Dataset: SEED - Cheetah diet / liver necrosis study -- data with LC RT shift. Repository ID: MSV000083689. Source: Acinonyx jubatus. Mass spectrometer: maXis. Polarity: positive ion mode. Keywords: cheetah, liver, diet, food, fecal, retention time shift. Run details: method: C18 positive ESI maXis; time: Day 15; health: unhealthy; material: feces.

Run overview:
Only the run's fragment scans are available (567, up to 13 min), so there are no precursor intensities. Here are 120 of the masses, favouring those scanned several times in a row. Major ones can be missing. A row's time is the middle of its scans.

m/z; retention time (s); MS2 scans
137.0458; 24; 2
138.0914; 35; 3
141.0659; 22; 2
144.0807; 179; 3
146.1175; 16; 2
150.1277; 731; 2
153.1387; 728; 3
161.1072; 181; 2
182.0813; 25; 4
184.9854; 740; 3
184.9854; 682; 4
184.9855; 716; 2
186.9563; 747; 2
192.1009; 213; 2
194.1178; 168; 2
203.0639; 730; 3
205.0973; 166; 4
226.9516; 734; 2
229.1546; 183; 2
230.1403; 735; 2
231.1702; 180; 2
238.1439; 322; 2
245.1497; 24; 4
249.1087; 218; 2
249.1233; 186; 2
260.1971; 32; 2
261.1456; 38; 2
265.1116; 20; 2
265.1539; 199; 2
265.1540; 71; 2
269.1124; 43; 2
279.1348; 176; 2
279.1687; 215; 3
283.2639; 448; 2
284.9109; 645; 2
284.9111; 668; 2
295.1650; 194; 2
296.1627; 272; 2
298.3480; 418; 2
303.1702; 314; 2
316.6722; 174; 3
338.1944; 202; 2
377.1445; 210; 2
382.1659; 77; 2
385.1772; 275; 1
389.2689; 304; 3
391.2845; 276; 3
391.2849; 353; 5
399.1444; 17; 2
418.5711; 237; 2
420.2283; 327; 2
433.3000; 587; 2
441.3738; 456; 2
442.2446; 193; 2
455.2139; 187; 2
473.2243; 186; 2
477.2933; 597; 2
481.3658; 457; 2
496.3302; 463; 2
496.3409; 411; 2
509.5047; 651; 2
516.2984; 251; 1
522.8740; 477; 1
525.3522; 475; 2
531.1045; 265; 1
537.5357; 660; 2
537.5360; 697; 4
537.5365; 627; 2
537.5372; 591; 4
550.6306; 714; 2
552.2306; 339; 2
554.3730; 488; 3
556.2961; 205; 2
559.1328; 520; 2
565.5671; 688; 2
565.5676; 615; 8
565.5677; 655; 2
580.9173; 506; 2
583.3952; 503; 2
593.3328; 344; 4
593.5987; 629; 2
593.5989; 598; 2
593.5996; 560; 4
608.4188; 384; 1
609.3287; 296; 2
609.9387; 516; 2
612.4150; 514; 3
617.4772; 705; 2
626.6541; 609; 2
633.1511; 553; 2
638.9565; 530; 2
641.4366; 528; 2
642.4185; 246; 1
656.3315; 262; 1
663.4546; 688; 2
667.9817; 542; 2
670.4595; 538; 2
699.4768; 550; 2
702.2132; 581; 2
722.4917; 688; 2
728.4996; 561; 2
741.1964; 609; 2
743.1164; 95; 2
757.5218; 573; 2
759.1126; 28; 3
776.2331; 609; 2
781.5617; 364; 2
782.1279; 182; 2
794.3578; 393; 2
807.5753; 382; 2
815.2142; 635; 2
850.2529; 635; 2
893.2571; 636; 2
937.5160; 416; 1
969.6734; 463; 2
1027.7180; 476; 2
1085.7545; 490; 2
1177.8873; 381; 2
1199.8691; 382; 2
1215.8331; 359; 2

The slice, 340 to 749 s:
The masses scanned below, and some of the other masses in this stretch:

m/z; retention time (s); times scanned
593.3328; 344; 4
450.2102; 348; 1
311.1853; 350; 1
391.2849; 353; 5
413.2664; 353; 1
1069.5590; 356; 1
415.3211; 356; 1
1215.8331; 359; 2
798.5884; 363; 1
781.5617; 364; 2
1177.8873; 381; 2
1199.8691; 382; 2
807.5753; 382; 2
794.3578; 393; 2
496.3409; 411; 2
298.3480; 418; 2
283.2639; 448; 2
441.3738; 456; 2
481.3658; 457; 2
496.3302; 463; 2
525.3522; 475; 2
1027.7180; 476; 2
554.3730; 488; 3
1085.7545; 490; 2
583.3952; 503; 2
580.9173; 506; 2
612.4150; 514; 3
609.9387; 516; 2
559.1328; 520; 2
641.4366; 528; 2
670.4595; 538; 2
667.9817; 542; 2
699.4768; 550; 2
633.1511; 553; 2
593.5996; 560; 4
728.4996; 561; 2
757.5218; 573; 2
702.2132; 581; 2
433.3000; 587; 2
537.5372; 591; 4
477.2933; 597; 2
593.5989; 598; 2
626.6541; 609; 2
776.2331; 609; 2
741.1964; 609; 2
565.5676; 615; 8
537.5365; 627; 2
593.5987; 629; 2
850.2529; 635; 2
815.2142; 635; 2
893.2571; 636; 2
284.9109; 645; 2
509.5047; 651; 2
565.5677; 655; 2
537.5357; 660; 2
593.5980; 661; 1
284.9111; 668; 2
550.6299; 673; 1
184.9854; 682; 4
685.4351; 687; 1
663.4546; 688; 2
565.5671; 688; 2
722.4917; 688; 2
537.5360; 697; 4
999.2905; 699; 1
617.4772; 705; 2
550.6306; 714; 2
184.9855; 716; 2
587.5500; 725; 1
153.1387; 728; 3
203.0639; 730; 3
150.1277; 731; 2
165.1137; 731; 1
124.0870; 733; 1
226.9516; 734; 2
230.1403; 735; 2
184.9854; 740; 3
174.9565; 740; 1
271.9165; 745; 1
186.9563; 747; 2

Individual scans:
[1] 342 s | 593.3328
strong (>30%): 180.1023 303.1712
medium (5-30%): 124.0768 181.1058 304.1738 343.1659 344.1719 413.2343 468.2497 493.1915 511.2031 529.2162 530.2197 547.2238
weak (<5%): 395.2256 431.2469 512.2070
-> Tentatively Urobilinogen, CCC1=C(C)C(Cc2[nH]c(Cc3[nH]c(CC4NC(=O)C(C)=C4CC)c(C)c3CCC(=O)O)c(CCC(=O)O)c2C)NC1=O (C33H44N4O6, [M+H]+). Class: Tetrapyrroles and derivatives.
Peak formulas, by exact mass:
468.2497 = C26H34N3O5+
431.2469 = C31H31N2+
413.2343 = C26H29N4O+
344.1719 = C19H24N2O4+•
343.1659 = C19H23N2O4+
303.1712 = C17H23N2O3+
180.1023 = C10H14NO2+
Possible structures for C33H44N4O6 [M+H]+ (probability):
Urobilinogen, CCC1=C(C)C(Cc2[nH]c(Cc3[nH]c(CC4NC(=O)C(C)=C4CC)c(C)c3CCC(=O)O)c(CCC(=O)O)c2C)NC1=O 61%
CCC1=C(C)C(Cc2[nH]c(Cc3[nH]c(CC4NC(=O)C(CC)=C4C)c(C)c3CCC(=O)O)c(CCC(=O)O)c2C)NC1=O 6%
not listed 33%

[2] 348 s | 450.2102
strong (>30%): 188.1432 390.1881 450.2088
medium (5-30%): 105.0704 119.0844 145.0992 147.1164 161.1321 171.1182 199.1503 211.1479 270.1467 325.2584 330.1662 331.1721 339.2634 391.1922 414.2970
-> Tentative composition C21H33NNaO8+.
Peak formulas, by exact mass:
450.2088 = C21H33NNaO8+ (precursor)
390.1881 = C19H29NNaO6+
330.1662 = C17H25NNaO4+
270.1467 = C15H21NNaO2+
211.1479 = C16H19+
188.1432 = C13H18N+
161.1321 = C12H17+
147.1164 = C11H15+
105.0704 = C8H9+

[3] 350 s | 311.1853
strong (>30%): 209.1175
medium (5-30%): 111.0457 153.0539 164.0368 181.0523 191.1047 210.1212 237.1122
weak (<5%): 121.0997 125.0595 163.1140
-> Tentative composition C17H27O5+. This spectrum alone may not be enough to confirm it.
Peak formulas, by exact mass:
237.1122 = C13H17O4+
209.1175 = C12H17O3+
153.0539 = C8H9O3+
125.0595 = C7H9O2+

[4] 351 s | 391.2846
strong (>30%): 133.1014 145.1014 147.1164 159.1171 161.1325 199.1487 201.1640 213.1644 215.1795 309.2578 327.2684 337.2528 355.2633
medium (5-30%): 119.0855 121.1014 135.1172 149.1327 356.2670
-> Neutral formula C24H38O4 ([M+H]+); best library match 12-Ketolithocholic acid, SMILES CC(CCC(=O)O)C1CCC2C3CCC4CC(O)CCC4(C)C3CC(=O)C12C. Class: Lipids and lipid-like molecules / Steroids and steroid derivatives.
Peak formulas, by exact mass:
355.2633 = C24H35O2+
337.2528 = C24H33O+
327.2684 = C23H35O+
309.2578 = C23H33+
215.1795 = C16H23+
213.1644 = C16H21+
201.1640 = C15H21+
199.1487 = C15H19+
161.1325 = C12H17+
159.1171 = C12H15+
149.1327 = C11H17+
147.1164 = C11H15+
145.1014 = C11H13+
135.1172 = C10H15+
133.1014 = C10H13+
121.1014 = C9H13+
119.0855 = C9H11+

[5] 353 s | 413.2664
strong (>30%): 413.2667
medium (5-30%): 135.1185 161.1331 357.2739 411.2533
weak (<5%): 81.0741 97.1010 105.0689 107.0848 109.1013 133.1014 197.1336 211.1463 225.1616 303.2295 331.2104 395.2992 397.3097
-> Comes out with scan 4, and together they fit one molecule, C24H38O4, as [M+H]+ there and [M+Na]+ here. That would make the ion C24H38NaO4+.

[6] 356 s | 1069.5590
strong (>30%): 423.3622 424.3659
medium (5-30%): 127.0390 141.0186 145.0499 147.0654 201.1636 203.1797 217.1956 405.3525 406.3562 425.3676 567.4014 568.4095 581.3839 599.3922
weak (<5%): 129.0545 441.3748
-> Likely Soyasaponin bg, CC1=C(O)C(=O)CC(OC2CC(C)(C)CC3C4=CCC5C6(C)CCC(OC7OC(C(=O)O)C(O)C(O)C7OC7OC(CO)C(O)C(O)C7OC7OC(C)C(O)C(O)C7O)C(C)(CO)C6CCC5(C)C4(C)CCC23C)O1 or a close isomer (C54H84O21, [M+H]+).
Peak formulas, by exact mass:
599.3922 = C36H55O7+
441.3748 = C30H49O2+
423.3622 = C30H47O+
405.3525 = C30H45+
217.1956 = C16H25+
203.1797 = C15H23+
201.1636 = C15H21+
147.0654 = C6H11O4+
145.0499 = C6H9O4+
141.0186 = C6H5O4+
129.0545 = C6H9O3+
127.0390 = C6H7O3+

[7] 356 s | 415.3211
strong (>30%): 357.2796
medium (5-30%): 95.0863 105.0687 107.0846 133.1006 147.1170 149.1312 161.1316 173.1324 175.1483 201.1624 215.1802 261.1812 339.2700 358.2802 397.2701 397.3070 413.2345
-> Likely formula C27H46O5 ([M+H-2H2O]+, ion C27H43O3+). A better scan would help confirm this.
Peak formulas, by exact mass:
357.2796 = C24H37O2+
215.1802 = C16H23+
175.1483 = C13H19+
173.1324 = C13H17+
161.1316 = C12H17+
147.1170 = C11H15+
133.1006 = C10H13+
107.0846 = C8H11+
95.0863 = C7H11+
Possible structures for C27H42O3 [M+H]+ (probability):
diosgenin, CC1CCC2(OC1)OC1CC3C4CC=C5CC(O)CCC5(C)C4CCC3(C)C1C2C 18%
CC(CCCC(C)C1CCC2C3=CC=C4CC(O)CCC4(C)C3CCC21C)C(=O)O 4%
not listed 78%

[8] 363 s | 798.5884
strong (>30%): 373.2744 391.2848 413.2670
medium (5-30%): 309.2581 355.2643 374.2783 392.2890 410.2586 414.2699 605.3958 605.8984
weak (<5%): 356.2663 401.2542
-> The ion is C48H80NO8+. This ion alone may not settle the call.
Peak formulas, by exact mass:
413.2670 = C26H37O4+
401.2542 = C21H37O7+
391.2848 = C24H39O4+
373.2744 = C24H37O3+
355.2643 = C24H35O2+
309.2581 = C23H33+

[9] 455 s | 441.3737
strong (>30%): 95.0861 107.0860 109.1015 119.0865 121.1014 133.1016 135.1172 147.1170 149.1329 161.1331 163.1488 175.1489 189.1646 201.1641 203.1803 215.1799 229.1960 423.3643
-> Level 2: Soyaspongenol C | C30H48O2 | [M+H]+ | CC1(C)C=CC2(C)CCC3(C)C(=CCC4C5(C)CCC(O)C(C)(CO)C5CCC43C)C2C1.
Peak formulas, by exact mass:
229.1960 = C17H25+
215.1799 = C16H23+
203.1803 = C15H23+
201.1641 = C15H21+
189.1646 = C14H21+
175.1489 = C13H19+
163.1488 = C12H19+
161.1331 = C12H17+
149.1329 = C11H17+
147.1170 = C11H15+
135.1172 = C10H15+
133.1016 = C10H13+
121.1014 = C9H13+
119.0865 = C9H11+
109.1015 = C8H13+
107.0860 = C8H11+
95.0861 = C7H11+

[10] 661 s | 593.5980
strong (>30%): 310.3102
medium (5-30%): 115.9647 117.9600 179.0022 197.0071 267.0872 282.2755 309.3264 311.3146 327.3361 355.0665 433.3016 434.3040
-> Likely formula C38H76N2O2 ([M+H]+, ion C38H77N2O2+). A better scan would help confirm this.
Peak formulas, by exact mass:
327.3361 = C20H43N2O+
310.3102 = C20H40NO+
309.3264 = C20H41N2+
Possible structures for C38H76N2O2 [M+H]+ (probability):
CCCCCCCCCCCCCCCCCC(=O)NCCNC(=O)CCCCCCCCCCCCCCCCC 39%
N-(2-aminoethyl)-N-octadecanoyloctadecanamide, CCCCCCCCCCCCCCCCCC(=O)N(CCN)C(=O)CCCCCCCCCCCCCCCCC 11%
not listed 50%

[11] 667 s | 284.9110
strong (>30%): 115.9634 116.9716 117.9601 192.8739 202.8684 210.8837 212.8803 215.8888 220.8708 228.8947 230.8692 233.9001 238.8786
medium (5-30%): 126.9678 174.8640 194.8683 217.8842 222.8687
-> Likely inorganic or metal-containing ion.

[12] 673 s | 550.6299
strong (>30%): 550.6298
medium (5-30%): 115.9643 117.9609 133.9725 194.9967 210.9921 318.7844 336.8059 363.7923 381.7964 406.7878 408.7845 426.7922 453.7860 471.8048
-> Likely inorganic or metal-containing ion.

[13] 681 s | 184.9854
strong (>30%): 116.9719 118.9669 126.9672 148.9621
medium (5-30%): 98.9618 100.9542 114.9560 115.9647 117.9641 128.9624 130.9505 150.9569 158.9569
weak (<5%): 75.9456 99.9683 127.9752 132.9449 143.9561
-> Likely inorganic or metal-containing ion.

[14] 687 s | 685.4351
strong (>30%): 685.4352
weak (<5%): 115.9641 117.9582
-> Tentatively Tris(2,4-di-tert-butylphenyl)phosphate, CC(C)(C)c1ccc(OP(=O)(Oc2ccc(C(C)(C)C)cc2C(C)(C)C)Oc2ccc(C(C)(C)C)cc2C(C)(C)C)c(C(C)(C)C)c1 (C42H63O4P, [M+Na]+). A better scan would help confirm this.
Possible structures for C42H63O4P [M+Na]+ (probability):
Tris(2,4-di-tert-butylphenyl)phosphate, CC(C)(C)c1ccc(OP(=O)(Oc2ccc(C(C)(C)C)cc2C(C)(C)C)Oc2ccc(C(C)(C)C)cc2C(C)(C)C)c(C(C)(C)C)c1 63%
not listed 37%

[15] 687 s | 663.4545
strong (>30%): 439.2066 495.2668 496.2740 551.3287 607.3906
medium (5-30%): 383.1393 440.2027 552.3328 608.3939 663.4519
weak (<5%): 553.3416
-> Elutes with scan 14, and the two masses fit one molecule, C42H63O4P, as [M+Na]+ there and [M+H]+ here. Putatively Tris(2,4-di-tert-butylphenyl)phosphate (C42H63O4P, [M+H]+): CC(C)(C)c1ccc(OP(=O)(Oc2ccc(C(C)(C)C)cc2C(C)(C)C)Oc2ccc(C(C)(C)C)cc2C(C)(C)C)c(C(C)(C)C)c1. Belongs to Organic acids and derivatives / Organic phosphoric acids and derivatives.
Peak formulas, by exact mass:
663.4519 = C42H64O4P+ (precursor)
607.3906 = C38H56O4P+
551.3287 = C34H48O4P+
496.2740 = C30H41O4P+•
495.2668 = C30H40O4P+
383.1393 = C22H24O4P+

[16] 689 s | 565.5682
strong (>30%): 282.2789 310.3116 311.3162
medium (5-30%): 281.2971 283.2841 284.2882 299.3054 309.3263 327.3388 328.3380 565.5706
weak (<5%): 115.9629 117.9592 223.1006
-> Tentative composition C36H73N2O2+. This spectrum alone may not be enough to confirm it.
Peak formulas, by exact mass:
565.5706 = C36H73N2O2+ (precursor)
310.3116 = C20H40NO+
309.3263 = C20H41N2+
299.3054 = C18H39N2O+
282.2789 = C18H36NO+
Possible structures for C36H72N2O2 [M+H]+ (probability):
N-[2-(hexadecanoylamino)ethyl]octadecanamide, CCCCCCCCCCCCCCCCCC(=O)NCCNC(=O)CCCCCCCCCCCCCCC 11%
CCCCCCCCCCCCCCCC(=O)NCCN(CC)C(=O)CCCCCCCCCCCCCCC (in silico) 5%
not listed 84%

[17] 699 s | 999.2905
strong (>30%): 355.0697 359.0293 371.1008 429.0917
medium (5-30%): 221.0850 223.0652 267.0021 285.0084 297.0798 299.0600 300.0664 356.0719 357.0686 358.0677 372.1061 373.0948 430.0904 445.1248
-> Likely siloxane background ion.

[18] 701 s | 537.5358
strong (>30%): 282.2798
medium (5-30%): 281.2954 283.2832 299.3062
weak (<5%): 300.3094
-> [M+H]+ of C34H68N2O2; a weak lead is N-[2-(hexadecanoylamino)ethyl]hexadecanamide, CCCCCCCCCCCCCCCC(=O)NCCNC(=O)CCCCCCCCCCCCCCC or something close to it. Class: Fatty Acyls.
Peak formulas, by exact mass:
299.3062 = C18H39N2O+
282.2798 = C18H36NO+
281.2954 = C18H37N2+

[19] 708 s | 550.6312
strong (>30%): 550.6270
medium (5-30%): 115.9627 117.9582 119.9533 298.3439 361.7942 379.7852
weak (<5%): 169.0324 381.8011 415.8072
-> Likely inorganic or metal-containing ion.

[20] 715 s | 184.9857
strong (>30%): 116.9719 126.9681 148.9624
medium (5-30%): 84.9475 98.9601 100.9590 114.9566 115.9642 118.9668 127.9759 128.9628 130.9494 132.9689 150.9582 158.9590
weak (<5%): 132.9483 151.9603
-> Likely inorganic or metal-containing ion.

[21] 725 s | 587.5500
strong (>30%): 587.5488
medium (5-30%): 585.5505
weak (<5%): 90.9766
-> Likely inorganic or metal-containing ion. A better scan would help confirm this.

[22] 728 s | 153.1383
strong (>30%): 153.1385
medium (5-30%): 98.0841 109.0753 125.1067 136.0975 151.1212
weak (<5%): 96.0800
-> The ion is C9H17N2+. Class: Azepanes.
Peak formulas, by exact mass:
153.1385 = C9H17N2+ (precursor)
125.1067 = C7H13N2+
109.0753 = C6H9N2+
96.0800 = C6H10N+

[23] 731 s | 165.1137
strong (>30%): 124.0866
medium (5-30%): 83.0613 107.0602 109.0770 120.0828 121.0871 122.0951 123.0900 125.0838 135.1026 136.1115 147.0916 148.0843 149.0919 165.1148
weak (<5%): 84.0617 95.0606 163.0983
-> The ion is C8H13N4+. A better scan would help confirm this.
Peak formulas, by exact mass:
165.1148 = C8H13N4+ (precursor)
124.0866 = C6H10N3+
107.0602 = C6H7N2+
95.0606 = C5H7N2+
83.0613 = C4H7N2+

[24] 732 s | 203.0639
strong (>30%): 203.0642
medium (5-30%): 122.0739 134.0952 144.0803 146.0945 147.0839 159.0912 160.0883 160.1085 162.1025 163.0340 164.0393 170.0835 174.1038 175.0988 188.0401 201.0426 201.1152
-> Likely formula C11H10N2S ([M+H]+, ion C11H11N2S+).

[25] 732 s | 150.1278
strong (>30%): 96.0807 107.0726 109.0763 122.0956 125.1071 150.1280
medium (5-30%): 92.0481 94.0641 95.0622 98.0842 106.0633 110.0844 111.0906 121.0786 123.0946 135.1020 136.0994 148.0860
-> The ion is C10H16N+. A better scan would help confirm this.

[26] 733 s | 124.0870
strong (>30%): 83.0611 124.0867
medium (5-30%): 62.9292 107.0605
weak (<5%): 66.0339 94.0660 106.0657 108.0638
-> The ion is C6H10N3+. Class: Diazines. May be an in-source fragment.
Peak formulas, by exact mass:
124.0867 = C6H10N3+ (precursor)
107.0605 = C6H7N2+
83.0611 = C4H7N2+
66.0339 = C4H4N+

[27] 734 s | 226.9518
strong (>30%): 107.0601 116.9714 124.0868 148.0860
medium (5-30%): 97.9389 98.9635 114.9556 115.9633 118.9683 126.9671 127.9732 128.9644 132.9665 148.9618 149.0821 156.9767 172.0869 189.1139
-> Likely salt cluster ion. A better scan would help confirm this.

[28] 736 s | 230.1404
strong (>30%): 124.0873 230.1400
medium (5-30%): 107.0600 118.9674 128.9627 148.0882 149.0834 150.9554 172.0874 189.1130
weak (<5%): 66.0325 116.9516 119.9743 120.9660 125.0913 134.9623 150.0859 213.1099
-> Tentative composition C12H16N5+. A better scan would help confirm this.
Peak formulas, by exact mass:
230.1400 = C12H16N5+ (precursor)
189.1130 = C10H13N4+
172.0874 = C10H10N3+
124.0873 = C6H10N3+
107.0600 = C6H7N2+

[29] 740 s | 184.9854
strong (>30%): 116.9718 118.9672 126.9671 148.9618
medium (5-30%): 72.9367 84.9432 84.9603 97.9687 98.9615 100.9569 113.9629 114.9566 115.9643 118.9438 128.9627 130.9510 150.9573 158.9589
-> Likely inorganic or metal-containing ion.

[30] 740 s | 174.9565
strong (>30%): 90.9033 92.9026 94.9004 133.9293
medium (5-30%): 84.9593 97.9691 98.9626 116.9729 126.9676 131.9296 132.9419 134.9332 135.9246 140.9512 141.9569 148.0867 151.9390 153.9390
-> Likely inorganic or metal-containing ion.

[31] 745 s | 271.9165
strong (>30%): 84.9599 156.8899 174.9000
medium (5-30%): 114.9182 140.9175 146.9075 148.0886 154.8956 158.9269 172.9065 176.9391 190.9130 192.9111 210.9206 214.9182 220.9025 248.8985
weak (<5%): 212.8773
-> Likely inorganic or metal-containing ion.

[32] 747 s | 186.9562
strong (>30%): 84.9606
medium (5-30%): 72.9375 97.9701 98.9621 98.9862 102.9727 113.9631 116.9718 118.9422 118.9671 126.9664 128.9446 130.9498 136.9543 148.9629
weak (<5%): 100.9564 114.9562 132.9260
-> Likely inorganic or metal-containing ion.

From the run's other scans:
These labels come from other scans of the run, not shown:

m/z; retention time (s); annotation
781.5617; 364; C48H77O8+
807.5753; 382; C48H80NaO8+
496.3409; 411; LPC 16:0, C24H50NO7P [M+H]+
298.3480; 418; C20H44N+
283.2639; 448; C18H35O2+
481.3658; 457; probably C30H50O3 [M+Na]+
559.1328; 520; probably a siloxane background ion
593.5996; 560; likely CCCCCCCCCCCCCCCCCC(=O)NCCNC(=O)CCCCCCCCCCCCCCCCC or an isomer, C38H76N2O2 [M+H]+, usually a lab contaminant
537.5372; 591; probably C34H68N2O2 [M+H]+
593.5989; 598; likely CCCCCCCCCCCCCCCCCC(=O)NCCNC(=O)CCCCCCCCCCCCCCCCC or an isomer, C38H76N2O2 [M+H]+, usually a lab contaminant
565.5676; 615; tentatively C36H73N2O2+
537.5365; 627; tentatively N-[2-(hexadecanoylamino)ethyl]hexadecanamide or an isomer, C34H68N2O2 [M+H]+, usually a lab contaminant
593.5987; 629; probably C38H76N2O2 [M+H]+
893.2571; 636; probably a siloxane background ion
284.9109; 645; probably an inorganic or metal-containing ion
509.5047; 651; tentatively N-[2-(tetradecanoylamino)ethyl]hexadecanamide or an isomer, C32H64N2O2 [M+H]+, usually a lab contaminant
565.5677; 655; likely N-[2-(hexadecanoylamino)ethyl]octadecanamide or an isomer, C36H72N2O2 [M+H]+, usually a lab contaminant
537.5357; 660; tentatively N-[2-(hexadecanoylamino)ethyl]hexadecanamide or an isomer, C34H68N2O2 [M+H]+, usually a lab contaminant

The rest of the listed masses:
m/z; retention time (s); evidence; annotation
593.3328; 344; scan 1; tentatively Urobilinogen, C33H44N4O6 [M+H]+
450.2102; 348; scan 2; tentatively C21H33NNaO8+
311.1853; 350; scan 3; tentatively C17H27O5+
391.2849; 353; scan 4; putatively 12-Ketolithocholic acid, C24H38O4 [M+H]+
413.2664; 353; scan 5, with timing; probably [M+Na]+ of the molecule that gives 391.2849 (putatively 12-Ketolithocholic acid)
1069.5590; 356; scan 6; likely Soyasaponin bg or an isomer, C54H84O21 [M+H]+
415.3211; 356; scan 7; probably C27H46O5 [M+H-2H2O]+
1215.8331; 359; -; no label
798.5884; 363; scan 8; probably C48H80NO8+
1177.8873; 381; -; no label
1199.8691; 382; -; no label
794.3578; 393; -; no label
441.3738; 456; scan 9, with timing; putatively Soyaspongenol C, C30H48O2 [M+H]+, though it may just be [M+H-H2O]+ of the molecule that gives 481.3658 (C30H50O3)
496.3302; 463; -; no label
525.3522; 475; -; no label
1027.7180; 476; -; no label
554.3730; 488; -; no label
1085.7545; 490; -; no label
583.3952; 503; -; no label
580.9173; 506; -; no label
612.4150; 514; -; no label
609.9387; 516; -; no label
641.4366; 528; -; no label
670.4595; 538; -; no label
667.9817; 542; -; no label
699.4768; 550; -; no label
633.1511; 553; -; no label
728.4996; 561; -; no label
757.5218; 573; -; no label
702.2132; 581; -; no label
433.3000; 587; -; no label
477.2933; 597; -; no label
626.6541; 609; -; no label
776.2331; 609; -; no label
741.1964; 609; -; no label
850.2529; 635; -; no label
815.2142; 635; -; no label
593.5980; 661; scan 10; probably C38H76N2O2 [M+H]+
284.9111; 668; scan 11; probably an inorganic or metal-containing ion
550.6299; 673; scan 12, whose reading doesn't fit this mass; no label
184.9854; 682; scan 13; probably an inorganic or metal-containing ion
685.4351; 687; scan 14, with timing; probably [M+Na]+ of the molecule that gives 663.4546 (putatively Tris(2,4-di-tert-butylphenyl)phosphate), usually a lab contaminant
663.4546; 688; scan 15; putatively Tris(2,4-di-tert-butylphenyl)phosphate, C42H63O4P [M+H]+, usually a lab contaminant
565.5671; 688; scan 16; tentatively C36H73N2O2+
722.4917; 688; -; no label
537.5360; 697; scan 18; tentatively N-[2-(hexadecanoylamino)ethyl]hexadecanamide or an isomer, C34H68N2O2 [M+H]+, usually a lab contaminant
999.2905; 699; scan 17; probably a siloxane background ion
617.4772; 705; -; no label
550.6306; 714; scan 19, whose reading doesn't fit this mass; no label
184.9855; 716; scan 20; probably an inorganic or metal-containing ion
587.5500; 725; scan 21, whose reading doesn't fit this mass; no label
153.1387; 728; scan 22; C9H17N2+
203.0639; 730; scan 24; probably C11H10N2S [M+H]+
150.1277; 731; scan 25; probably C10H16N+
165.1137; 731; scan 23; probably C8H13N4+
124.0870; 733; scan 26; C6H10N3+
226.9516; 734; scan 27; probably a salt cluster ion
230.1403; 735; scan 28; tentatively C12H16N5+
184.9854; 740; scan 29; probably an inorganic or metal-containing ion
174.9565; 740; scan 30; probably an inorganic or metal-containing ion
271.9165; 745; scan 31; probably an inorganic or metal-containing ion
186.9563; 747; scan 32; probably an inorganic or metal-containing ion

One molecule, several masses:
- At 353 s, 2 masses probably come from one molecule, putatively 12-Ketolithocholic acid (C24H38O4): 391.2849 [M+H]+ and 413.2664 [M+Na]+.
- At 688 s, 2 masses probably come from one molecule, putatively Tris(2,4-di-tert-butylphenyl)phosphate (C42H63O4P), usually a lab contaminant: 663.4546 [M+H]+ and 685.4351 [M+Na]+.